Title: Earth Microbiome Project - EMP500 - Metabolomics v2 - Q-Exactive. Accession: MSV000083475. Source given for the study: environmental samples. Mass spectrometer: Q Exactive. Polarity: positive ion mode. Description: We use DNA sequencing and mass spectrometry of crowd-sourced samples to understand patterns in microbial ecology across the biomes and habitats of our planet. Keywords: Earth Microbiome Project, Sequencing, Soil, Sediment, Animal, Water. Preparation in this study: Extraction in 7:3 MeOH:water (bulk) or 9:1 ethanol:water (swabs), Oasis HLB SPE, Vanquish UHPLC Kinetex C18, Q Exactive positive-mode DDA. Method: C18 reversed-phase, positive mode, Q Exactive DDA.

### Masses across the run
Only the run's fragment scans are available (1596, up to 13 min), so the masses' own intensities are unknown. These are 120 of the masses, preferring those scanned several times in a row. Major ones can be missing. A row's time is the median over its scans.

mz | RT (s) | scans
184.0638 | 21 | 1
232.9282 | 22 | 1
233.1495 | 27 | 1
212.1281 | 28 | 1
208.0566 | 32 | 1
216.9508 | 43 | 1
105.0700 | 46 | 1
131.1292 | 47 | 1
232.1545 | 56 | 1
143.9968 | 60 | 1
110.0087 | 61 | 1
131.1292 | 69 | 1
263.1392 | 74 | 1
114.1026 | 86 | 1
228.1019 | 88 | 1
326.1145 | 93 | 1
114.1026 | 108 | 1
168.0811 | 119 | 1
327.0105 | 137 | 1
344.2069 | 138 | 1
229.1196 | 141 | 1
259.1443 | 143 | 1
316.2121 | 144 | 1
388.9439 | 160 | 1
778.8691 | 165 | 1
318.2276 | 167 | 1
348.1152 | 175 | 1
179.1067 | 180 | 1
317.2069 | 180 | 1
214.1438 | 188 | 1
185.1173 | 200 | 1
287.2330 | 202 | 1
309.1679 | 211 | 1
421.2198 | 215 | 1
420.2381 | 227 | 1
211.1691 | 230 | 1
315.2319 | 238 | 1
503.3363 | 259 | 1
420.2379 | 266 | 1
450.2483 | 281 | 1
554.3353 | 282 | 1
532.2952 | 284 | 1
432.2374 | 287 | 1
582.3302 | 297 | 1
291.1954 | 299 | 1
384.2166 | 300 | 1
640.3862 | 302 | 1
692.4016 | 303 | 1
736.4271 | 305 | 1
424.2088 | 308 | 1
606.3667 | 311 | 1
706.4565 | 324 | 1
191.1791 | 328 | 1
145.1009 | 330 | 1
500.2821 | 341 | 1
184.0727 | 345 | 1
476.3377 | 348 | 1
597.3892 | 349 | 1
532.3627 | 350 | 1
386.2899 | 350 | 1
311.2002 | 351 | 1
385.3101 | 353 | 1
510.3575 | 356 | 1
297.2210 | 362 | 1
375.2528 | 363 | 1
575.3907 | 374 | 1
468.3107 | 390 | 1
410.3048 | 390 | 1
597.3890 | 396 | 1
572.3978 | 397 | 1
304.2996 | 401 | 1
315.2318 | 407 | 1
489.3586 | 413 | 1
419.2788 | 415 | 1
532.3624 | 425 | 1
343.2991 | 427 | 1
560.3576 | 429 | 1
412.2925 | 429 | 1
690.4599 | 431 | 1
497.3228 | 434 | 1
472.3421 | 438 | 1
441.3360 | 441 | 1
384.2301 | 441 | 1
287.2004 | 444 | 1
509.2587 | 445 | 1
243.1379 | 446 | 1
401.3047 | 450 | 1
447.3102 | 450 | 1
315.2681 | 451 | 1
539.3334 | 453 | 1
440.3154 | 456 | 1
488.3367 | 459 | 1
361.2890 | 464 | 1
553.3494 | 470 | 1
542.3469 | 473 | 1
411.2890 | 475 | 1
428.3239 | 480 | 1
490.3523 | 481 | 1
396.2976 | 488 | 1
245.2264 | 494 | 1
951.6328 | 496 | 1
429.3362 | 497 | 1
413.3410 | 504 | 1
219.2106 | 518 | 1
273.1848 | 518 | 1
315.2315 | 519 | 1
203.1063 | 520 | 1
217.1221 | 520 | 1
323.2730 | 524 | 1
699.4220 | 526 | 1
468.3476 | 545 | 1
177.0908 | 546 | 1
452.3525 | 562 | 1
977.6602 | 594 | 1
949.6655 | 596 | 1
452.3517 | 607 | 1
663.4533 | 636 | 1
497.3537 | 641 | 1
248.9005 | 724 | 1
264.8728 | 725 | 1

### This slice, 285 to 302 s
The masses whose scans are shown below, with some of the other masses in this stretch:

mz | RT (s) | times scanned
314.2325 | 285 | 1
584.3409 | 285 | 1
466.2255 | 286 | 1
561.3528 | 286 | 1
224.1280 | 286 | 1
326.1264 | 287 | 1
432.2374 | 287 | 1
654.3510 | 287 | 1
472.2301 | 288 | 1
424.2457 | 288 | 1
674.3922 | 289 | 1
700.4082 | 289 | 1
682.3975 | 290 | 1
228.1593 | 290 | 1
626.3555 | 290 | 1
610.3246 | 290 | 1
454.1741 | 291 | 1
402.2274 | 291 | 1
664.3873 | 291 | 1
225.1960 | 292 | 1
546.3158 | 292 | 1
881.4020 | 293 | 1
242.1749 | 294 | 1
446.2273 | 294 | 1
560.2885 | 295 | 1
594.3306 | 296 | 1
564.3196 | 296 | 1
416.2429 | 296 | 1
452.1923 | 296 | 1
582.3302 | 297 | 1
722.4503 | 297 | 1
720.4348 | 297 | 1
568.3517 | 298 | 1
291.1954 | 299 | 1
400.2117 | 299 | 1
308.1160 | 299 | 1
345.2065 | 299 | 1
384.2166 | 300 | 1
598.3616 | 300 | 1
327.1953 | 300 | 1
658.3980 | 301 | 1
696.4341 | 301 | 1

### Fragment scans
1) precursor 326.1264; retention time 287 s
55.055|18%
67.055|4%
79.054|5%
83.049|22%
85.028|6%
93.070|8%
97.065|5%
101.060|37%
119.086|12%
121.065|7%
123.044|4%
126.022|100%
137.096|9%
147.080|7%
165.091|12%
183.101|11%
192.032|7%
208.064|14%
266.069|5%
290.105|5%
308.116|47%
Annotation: The ion is C12H24NO7S+.
Peak formulas, by exact mass: 55.055 = C4H7+; 67.055 = C5H7+; 79.054 = C6H7+; 83.049 = C5H7O+; 85.028 = C4H5O2+; 93.070 = C7H9+; 97.065 = C6H9O+; 101.060 = C5H9O2+; 119.086 = C9H11+; 121.065 = C8H9O+; 123.044 = C7H7O2+; 126.022 = C2H8NO3S+; 137.096 = C9H13O+; 147.080 = C10H11O+; 165.091 = C10H13O2+; 183.101 = C10H15O3+; 192.032 = C6H10NO4S+; 208.064 = C7H14NO4S+; 266.069 = C9H16NO6S+; 290.105 = C12H20NO5S+; 308.116 = C12H22NO6S+

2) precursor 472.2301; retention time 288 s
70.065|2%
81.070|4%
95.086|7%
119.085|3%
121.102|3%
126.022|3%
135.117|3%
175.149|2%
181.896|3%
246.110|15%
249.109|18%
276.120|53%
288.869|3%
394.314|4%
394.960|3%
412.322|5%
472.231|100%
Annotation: Tentative composition C24H35NNaO7+.
Peak formulas, by exact mass: 70.065 = C4H8N+; 81.070 = C6H9+; 95.086 = C7H11+; 119.085 = C9H11+; 175.149 = C13H19+; 246.110 = C12H17NNaO3+; 249.109 = C12H18NaO4+; 276.120 = C13H19NNaO4+; 472.231 = C24H35NNaO7+ precursor

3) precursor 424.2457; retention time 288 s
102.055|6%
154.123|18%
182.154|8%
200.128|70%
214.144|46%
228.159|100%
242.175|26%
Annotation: The ion is C24H35NNaO4+. This ion alone may not settle the call.
Peak formulas, by exact mass: 102.055 = C4H8NO2+; 154.123 = C9H16NO+; 182.154 = C11H20NO+; 200.128 = C10H18NO3+; 214.144 = C11H20NO3+; 228.159 = C12H22NO3+; 242.175 = C13H24NO3+

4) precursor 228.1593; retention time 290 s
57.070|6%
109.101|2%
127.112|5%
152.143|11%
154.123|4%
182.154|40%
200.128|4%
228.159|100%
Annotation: The ion is C12H22NO3+.
Peak formulas, by exact mass: 57.070 = C4H9+; 109.101 = C8H13+; 127.112 = C8H15O+; 152.143 = C10H18N+; 154.123 = C9H16NO+; 182.154 = C11H20NO+; 200.128 = C10H18NO3+; 228.159 = C12H22NO3+ precursor

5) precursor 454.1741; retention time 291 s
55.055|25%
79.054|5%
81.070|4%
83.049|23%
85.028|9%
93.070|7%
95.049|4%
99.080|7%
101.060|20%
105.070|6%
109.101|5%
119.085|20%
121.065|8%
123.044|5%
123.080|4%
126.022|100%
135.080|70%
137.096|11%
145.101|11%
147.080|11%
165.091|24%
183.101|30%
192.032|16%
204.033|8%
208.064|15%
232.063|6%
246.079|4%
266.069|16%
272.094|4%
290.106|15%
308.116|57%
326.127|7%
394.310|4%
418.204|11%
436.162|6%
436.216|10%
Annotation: Tentative composition C18H32NO10S+.
Peak formulas, by exact mass: 55.055 = C4H7+; 79.054 = C6H7+; 81.070 = C6H9+; 83.049 = C5H7O+; 85.028 = C4H5O2+; 93.070 = C7H9+; 95.049 = C6H7O+; 99.080 = C6H11O+; 101.060 = C5H9O2+; 105.070 = C8H9+; 109.101 = C8H13+; 119.085 = C9H11+; 121.065 = C8H9O+; 123.044 = C7H7O2+; 123.080 = C8H11O+; 126.022 = C2H8NO3S+; 135.080 = C9H11O+; 137.096 = C9H13O+; 145.101 = C11H13+; 147.080 = C10H11O+; 165.091 = C10H13O2+; 183.101 = C10H15O3+; 192.032 = C6H10NO4S+; 204.033 = C7H10NO4S+; 208.064 = C7H14NO4S+; 232.063 = C9H14NO4S+; 246.079 = C10H16NO4S+; 266.069 = C9H16NO6S+; 272.094 = C12H18NO4S+; 290.106 = C12H20NO5S+; 308.116 = C12H22NO6S+; 326.127 = C12H24NO7S+; 436.162 = C18H30NO9S+

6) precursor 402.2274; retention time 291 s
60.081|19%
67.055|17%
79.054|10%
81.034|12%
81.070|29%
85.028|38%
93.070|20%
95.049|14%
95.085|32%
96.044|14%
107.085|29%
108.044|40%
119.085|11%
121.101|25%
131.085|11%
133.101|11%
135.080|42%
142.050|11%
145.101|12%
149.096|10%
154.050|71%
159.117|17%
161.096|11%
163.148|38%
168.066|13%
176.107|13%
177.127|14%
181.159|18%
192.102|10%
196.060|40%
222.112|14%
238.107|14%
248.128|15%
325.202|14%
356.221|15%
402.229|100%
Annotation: Likely formula C23H31NO5 ([M+H]+, ion C23H32NO5+).
Peak formulas, by exact mass: 60.081 = C3H10N+; 67.055 = C5H7+; 79.054 = C6H7+; 81.034 = C5H5O+; 81.070 = C6H9+; 85.028 = C4H5O2+; 93.070 = C7H9+; 95.049 = C6H7O+; 95.085 = C7H11+; 96.044 = C5H6NO+; 107.085 = C8H11+; 108.044 = C6H6NO+; 119.085 = C9H11+; 131.085 = C10H11+; 135.080 = C9H11O+; 142.050 = C6H8NO3+; 145.101 = C11H13+; 149.096 = C10H13O+; 154.050 = C7H8NO3+; 159.117 = C12H15+; 161.096 = C11H13O+; 163.148 = C12H19+; 168.066 = C8H10NO3+; 176.107 = C11H14NO+; 177.127 = C12H17O+; 181.159 = C12H21O+; 192.102 = C11H14NO2+; 196.060 = C9H10NO4+; 222.112 = C12H16NO3+; 238.107 = C12H16NO4+; 248.128 = C14H18NO3+; 325.202 = C18H29O5+; 356.221 = C22H30NO3+; 402.229 = C23H32NO5+ precursor

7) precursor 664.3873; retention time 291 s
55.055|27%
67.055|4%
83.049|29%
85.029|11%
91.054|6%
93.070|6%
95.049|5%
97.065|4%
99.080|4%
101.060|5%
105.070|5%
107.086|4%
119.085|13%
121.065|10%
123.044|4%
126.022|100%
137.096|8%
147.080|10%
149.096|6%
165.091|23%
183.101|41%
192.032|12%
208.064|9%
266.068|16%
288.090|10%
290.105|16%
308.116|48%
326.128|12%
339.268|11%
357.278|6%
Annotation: Small ions: 149.096 C10H13O+, 137.096 C9H13O+, 121.065 C8H9O+, 119.085 C9H11+, 93.070 C7H9+, 91.054 C7H7+, 85.029 C4H5O2+, 83.049 C5H7O+, 55.055 C4H7+. No confident formula. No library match.

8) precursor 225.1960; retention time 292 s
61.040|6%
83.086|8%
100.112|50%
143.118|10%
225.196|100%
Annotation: [M+H]+ of C13H24N2O: Dicyclohexylurea, O=C(NC1CCCCC1)NC1CCCCC1. Likely class: Organic carbonic acids and derivatives.
Peak formulas, by exact mass: 83.086 = C6H11+ (piece *C1CCCCC1); 100.112 = C6H14N+ (piece *NC1CCCCC1); 143.118 = C7H15N2O+ (piece *NC(=O)NC1CCCCC1); 225.196 = C13H25N2O+ precursor
Ranked candidates for C13H24N2O [M+H]+: Dicyclohexylurea, O=C(NC1CCCCC1)NC1CCCCC1: 99%; not listed: 1%

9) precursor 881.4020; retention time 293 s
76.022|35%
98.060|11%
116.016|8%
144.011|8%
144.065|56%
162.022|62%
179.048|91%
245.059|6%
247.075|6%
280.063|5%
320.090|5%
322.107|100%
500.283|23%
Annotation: Small ions: 144.065 C6H10NO3+, 98.060 C5H8NO+. No confident formula. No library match.

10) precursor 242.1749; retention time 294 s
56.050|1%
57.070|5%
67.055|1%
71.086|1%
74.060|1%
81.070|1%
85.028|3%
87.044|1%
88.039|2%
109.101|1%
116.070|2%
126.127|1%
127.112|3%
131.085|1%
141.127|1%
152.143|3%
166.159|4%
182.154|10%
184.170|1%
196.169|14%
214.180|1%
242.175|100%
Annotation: The ion is C13H24NO3+.
Peak formulas, by exact mass: 56.050 = C3H6N+; 57.070 = C4H9+; 67.055 = C5H7+; 71.086 = C5H11+; 74.060 = C3H8NO+; 81.070 = C6H9+; 85.028 = C4H5O2+; 87.044 = C4H7O2+; 88.039 = C3H6NO2+; 109.101 = C8H13+; 116.070 = C5H10NO2+; 126.127 = C8H16N+; 127.112 = C8H15O+; 131.085 = C10H11+; 141.127 = C9H17O+; 152.143 = C10H18N+; 166.159 = C11H20N+; 182.154 = C11H20NO+; 184.170 = C11H22NO+; 196.169 = C12H22NO+; 214.180 = C12H24NO2+; 242.175 = C13H24NO3+ precursor

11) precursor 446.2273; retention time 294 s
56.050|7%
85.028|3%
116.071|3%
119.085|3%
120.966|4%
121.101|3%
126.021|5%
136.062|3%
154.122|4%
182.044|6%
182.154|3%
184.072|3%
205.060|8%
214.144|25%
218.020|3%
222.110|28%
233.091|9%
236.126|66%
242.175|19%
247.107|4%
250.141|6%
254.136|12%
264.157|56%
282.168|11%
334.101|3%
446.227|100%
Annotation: Small ions: 116.071 C5H10NO2+, 56.050 C3H6N+. Tentative formulas, best first: C19H38NNaO7P+ 0.39. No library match.

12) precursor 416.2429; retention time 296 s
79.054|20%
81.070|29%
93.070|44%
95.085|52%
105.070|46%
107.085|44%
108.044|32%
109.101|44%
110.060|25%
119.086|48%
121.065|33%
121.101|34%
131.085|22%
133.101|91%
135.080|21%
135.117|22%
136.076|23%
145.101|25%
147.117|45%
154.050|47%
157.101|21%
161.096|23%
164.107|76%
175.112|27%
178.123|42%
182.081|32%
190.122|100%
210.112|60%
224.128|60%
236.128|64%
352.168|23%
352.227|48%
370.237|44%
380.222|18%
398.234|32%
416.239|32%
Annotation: Likely formula C24H33NO5 ([M+H]+, ion C24H34NO5+).
Peak formulas, by exact mass: 79.054 = C6H7+; 81.070 = C6H9+; 93.070 = C7H9+; 95.085 = C7H11+; 105.070 = C8H9+; 107.085 = C8H11+; 108.044 = C6H6NO+; 109.101 = C8H13+; 110.060 = C6H8NO+; 119.086 = C9H11+; 121.065 = C8H9O+; 131.085 = C10H11+; 135.080 = C9H11O+; 136.076 = C8H10NO+; 145.101 = C11H13+; 147.117 = C11H15+; 154.050 = C7H8NO3+; 157.101 = C12H13+; 161.096 = C11H13O+; 164.107 = C10H14NO+; 175.112 = C12H15O+; 178.123 = C11H16NO+; 182.081 = C9H12NO3+; 190.122 = C12H16NO+; 210.112 = C11H16NO3+; 224.128 = C12H18NO3+; 236.128 = C13H18NO3+; 352.168 = C22H24O4+•; 352.227 = C23H30NO2+; 370.237 = C23H32NO3+; 380.222 = C24H30NO3+; 398.234 = C24H32NO4+; 416.239 = C24H34NO5+ precursor

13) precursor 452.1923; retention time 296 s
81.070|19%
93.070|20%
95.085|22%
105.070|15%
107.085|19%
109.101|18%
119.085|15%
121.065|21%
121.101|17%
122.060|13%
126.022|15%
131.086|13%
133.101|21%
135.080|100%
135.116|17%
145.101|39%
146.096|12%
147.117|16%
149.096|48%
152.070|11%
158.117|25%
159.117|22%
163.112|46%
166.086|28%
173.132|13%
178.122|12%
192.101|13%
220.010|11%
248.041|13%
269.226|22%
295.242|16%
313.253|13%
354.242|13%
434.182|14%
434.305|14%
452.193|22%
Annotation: Likely formula C23H33NO4S2 ([M+H]+, ion C23H34NO4S2+).
Peak formulas, by exact mass: 81.070 = C6H9+; 93.070 = C7H9+; 95.085 = C7H11+; 105.070 = C8H9+; 107.085 = C8H11+; 109.101 = C8H13+; 119.085 = C9H11+; 121.065 = C8H9O+; 122.060 = C7H8NO+; 126.022 = C2H8NO3S+; 131.086 = C10H11+; 135.080 = C9H11O+; 145.101 = C11H13+; 146.096 = C10H12N+; 147.117 = C11H15+; 149.096 = C10H13O+; 152.070 = C8H10NO2+; 158.117 = C8H16NO2+; 159.117 = C12H15+; 163.112 = C11H15O+; 166.086 = C9H12NO2+; 173.132 = C13H17+; 178.122 = C11H16NO+; 192.101 = C11H14NO2+; 220.010 = C7H10NO3S2+; 248.041 = C9H14NO3S2+; 269.226 = C20H29+; 295.242 = C22H31+; 313.253 = C22H33O+; 354.242 = C23H32NO2+; 434.182 = C23H32NO3S2+; 452.193 = C23H34NO4S2+ precursor
Ranked candidates for C23H33NO4S2 [M+H]+: CC(O)(CC=CC1CCC(=O)C1CCSc1nc(C(=O)O)cs1)CC1CCCCC1: 43%; CC(O)(CC=CC1CCC(=O)C1CCSc1nc(C(=O)O)cs1)CCC1CCCC1: 5%; CCC(O)(C=CC1CCC(=O)C1CCSc1nc(C(=O)O)cs1)CC1CCCCC1: 4%; not listed: 48%

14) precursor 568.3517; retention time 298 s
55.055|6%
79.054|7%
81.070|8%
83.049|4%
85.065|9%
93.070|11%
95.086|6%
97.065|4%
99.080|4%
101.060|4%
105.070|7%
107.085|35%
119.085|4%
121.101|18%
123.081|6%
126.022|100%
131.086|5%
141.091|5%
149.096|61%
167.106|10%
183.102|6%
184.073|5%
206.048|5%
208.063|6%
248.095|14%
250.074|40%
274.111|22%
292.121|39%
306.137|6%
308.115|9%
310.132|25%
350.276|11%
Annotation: Small ions: 149.096 C10H13O+, 141.091 C8H13O2+, 123.081 C8H11O+, 107.085 C8H11+, 105.070 C8H9+, 95.086 C7H11+, 93.070 C7H9+, 85.065 C5H9O+, 81.070 C6H9+, 79.054 C6H7+, 55.055 C4H7+. No confident formula. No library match.

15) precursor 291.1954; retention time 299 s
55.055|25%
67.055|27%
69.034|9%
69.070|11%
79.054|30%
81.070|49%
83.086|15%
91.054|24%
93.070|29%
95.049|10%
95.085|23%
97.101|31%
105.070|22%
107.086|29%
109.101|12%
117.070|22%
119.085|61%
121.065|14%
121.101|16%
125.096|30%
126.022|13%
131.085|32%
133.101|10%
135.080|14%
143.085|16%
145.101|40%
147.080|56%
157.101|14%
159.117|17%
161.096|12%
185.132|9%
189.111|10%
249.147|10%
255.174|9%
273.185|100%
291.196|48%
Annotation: The ion is C18H27O3+.
Peak formulas, by exact mass: 55.055 = C4H7+; 67.055 = C5H7+; 69.034 = C4H5O+; 69.070 = C5H9+; 79.054 = C6H7+; 81.070 = C6H9+; 83.086 = C6H11+; 91.054 = C7H7+; 93.070 = C7H9+; 95.049 = C6H7O+; 95.085 = C7H11+; 97.101 = C7H13+; 105.070 = C8H9+; 107.086 = C8H11+; 109.101 = C8H13+; 117.070 = C9H9+; 119.085 = C9H11+; 121.065 = C8H9O+; 125.096 = C8H13O+; 131.085 = C10H11+; 135.080 = C9H11O+; 143.085 = C11H11+; 145.101 = C11H13+; 147.080 = C10H11O+; 157.101 = C12H13+; 159.117 = C12H15+; 161.096 = C11H13O+; 185.132 = C14H17+; 255.174 = C18H23O+; 273.185 = C18H25O2+; 291.196 = C18H27O3+ precursor

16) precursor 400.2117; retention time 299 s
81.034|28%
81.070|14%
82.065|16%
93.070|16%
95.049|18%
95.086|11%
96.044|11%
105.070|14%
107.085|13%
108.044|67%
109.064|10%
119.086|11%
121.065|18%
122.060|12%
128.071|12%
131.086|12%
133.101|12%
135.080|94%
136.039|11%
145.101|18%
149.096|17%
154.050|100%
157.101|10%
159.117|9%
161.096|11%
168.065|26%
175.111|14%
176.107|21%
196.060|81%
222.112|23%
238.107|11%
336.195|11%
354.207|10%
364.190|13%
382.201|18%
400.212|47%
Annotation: The ion is C23H30NO5+.
Peak formulas, by exact mass: 81.034 = C5H5O+; 81.070 = C6H9+; 82.065 = C5H8N+; 93.070 = C7H9+; 95.049 = C6H7O+; 95.086 = C7H11+; 96.044 = C5H6NO+; 105.070 = C8H9+; 107.085 = C8H11+; 108.044 = C6H6NO+; 109.064 = C7H9O+; 119.086 = C9H11+; 121.065 = C8H9O+; 122.060 = C7H8NO+; 128.071 = C6H10NO2+; 131.086 = C10H11+; 135.080 = C9H11O+; 136.039 = C7H6NO2+; 145.101 = C11H13+; 149.096 = C10H13O+; 154.050 = C7H8NO3+; 157.101 = C12H13+; 159.117 = C12H15+; 161.096 = C11H13O+; 168.065 = C8H10NO3+; 175.111 = C12H15O+; 176.107 = C11H14NO+; 196.060 = C9H10NO4+; 222.112 = C12H16NO3+; 238.107 = C12H16NO4+; 336.195 = C22H26NO2+; 354.207 = C22H28NO3+; 364.190 = C23H26NO3+; 382.201 = C23H28NO4+; 400.212 = C23H30NO5+ precursor

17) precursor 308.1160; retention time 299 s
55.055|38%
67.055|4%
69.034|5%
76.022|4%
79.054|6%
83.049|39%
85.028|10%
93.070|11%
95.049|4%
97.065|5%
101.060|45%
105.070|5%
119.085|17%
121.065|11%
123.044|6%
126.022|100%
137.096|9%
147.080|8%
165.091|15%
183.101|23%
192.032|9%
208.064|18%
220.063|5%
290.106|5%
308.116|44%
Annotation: Tentative composition C12H22NO6S+.
Peak formulas, by exact mass: 55.055 = C4H7+; 67.055 = C5H7+; 69.034 = C4H5O+; 76.022 = C2H6NS+; 79.054 = C6H7+; 83.049 = C5H7O+; 85.028 = C4H5O2+; 93.070 = C7H9+; 95.049 = C6H7O+; 97.065 = C6H9O+; 101.060 = C5H9O2+; 105.070 = C8H9+; 119.085 = C9H11+; 121.065 = C8H9O+; 123.044 = C7H7O2+; 126.022 = C2H8NO3S+; 137.096 = C9H13O+; 147.080 = C10H11O+; 165.091 = C10H13O2+; 183.101 = C10H15O3+; 192.032 = C6H10NO4S+; 208.064 = C7H14NO4S+; 220.063 = C8H14NO4S+; 290.106 = C12H20NO5S+; 308.116 = C12H22NO6S+ precursor

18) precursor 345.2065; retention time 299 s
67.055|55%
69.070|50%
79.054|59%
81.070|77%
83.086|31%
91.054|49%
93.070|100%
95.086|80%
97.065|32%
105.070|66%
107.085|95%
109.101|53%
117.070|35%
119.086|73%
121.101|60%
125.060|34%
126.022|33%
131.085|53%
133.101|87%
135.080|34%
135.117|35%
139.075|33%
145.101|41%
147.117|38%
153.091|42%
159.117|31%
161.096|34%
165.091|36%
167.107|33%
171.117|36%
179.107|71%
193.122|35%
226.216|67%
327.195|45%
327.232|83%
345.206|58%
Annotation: The ion is C21H29O4+.
Peak formulas, by exact mass: 67.055 = C5H7+; 69.070 = C5H9+; 79.054 = C6H7+; 81.070 = C6H9+; 83.086 = C6H11+; 91.054 = C7H7+; 93.070 = C7H9+; 95.086 = C7H11+; 97.065 = C6H9O+; 105.070 = C8H9+; 107.085 = C8H11+; 109.101 = C8H13+; 117.070 = C9H9+; 119.086 = C9H11+; 125.060 = C7H9O2+; 131.085 = C10H11+; 135.080 = C9H11O+; 139.075 = C8H11O2+; 145.101 = C11H13+; 147.117 = C11H15+; 153.091 = C9H13O2+; 159.117 = C12H15+; 161.096 = C11H13O+; 165.091 = C10H13O2+; 167.107 = C10H15O2+; 171.117 = C13H15+; 179.107 = C11H15O2+; 193.122 = C12H17O2+; 327.195 = C21H27O3+; 345.206 = C21H29O4+ precursor

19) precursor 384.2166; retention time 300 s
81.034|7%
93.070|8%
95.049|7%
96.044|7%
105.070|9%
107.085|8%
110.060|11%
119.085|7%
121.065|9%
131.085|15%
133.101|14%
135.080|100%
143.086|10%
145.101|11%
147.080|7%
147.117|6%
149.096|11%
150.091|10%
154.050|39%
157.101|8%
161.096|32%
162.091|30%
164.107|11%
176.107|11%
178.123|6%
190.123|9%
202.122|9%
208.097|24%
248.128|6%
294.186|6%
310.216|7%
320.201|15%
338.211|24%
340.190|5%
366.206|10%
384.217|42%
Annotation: The ion is C23H30NO4+.
Peak formulas, by exact mass: 81.034 = C5H5O+; 93.070 = C7H9+; 95.049 = C6H7O+; 96.044 = C5H6NO+; 105.070 = C8H9+; 107.085 = C8H11+; 110.060 = C6H8NO+; 119.085 = C9H11+; 121.065 = C8H9O+; 131.085 = C10H11+; 135.080 = C9H11O+; 143.086 = C11H11+; 145.101 = C11H13+; 147.080 = C10H11O+; 147.117 = C11H15+; 149.096 = C10H13O+; 150.091 = C9H12NO+; 154.050 = C7H8NO3+; 157.101 = C12H13+; 161.096 = C11H13O+; 162.091 = C10H12NO+; 164.107 = C10H14NO+; 176.107 = C11H14NO+; 178.123 = C11H16NO+; 190.123 = C12H16NO+; 202.122 = C13H16NO+; 208.097 = C11H14NO3+; 248.128 = C14H18NO3+; 294.186 = C20H24NO+; 310.216 = C21H28NO+; 320.201 = C22H26NO+; 338.211 = C22H28NO2+; 340.190 = C21H26NO3+; 366.206 = C23H28NO3+; 384.217 = C23H30NO4+ precursor

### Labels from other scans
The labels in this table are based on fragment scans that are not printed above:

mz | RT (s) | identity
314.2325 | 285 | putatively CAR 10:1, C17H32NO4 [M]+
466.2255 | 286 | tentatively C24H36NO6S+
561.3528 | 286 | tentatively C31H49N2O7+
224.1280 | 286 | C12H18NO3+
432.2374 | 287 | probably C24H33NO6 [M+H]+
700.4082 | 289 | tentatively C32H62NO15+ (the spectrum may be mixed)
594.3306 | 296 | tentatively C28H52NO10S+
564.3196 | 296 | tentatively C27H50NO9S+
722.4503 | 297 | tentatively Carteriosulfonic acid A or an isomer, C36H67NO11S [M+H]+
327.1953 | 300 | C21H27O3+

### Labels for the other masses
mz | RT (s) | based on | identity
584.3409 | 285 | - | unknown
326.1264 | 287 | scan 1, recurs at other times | C12H24NO7S+ (perhaps background, or a peak's tail)
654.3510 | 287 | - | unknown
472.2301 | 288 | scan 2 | tentatively C24H35NNaO7+
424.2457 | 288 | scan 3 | probably C24H35NNaO4+
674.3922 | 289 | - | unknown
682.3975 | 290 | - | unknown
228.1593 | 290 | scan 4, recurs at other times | C12H22NO3+ (perhaps background, or a peak's tail)
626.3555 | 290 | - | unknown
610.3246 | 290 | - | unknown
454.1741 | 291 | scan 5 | tentatively C18H32NO10S+
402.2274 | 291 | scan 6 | probably C23H31NO5 [M+H]+
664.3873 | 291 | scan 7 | unknown
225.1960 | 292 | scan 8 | Dicyclohexylurea, C13H24N2O [M+H]+, usually a lab contaminant
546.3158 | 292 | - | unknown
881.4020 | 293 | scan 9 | unknown
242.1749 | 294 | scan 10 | C13H24NO3+
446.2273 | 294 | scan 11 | unknown
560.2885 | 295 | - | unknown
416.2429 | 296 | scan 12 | probably C24H33NO5 [M+H]+
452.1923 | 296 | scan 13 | probably C23H33NO4S2 [M+H]+
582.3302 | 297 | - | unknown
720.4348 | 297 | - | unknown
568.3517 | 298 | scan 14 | unknown
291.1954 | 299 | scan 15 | C18H27O3+
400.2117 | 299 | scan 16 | C23H30NO5+
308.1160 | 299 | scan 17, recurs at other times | tentatively C12H22NO6S+ (perhaps background, or a peak's tail)
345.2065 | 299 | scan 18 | C21H29O4+
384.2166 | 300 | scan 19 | C23H30NO4+
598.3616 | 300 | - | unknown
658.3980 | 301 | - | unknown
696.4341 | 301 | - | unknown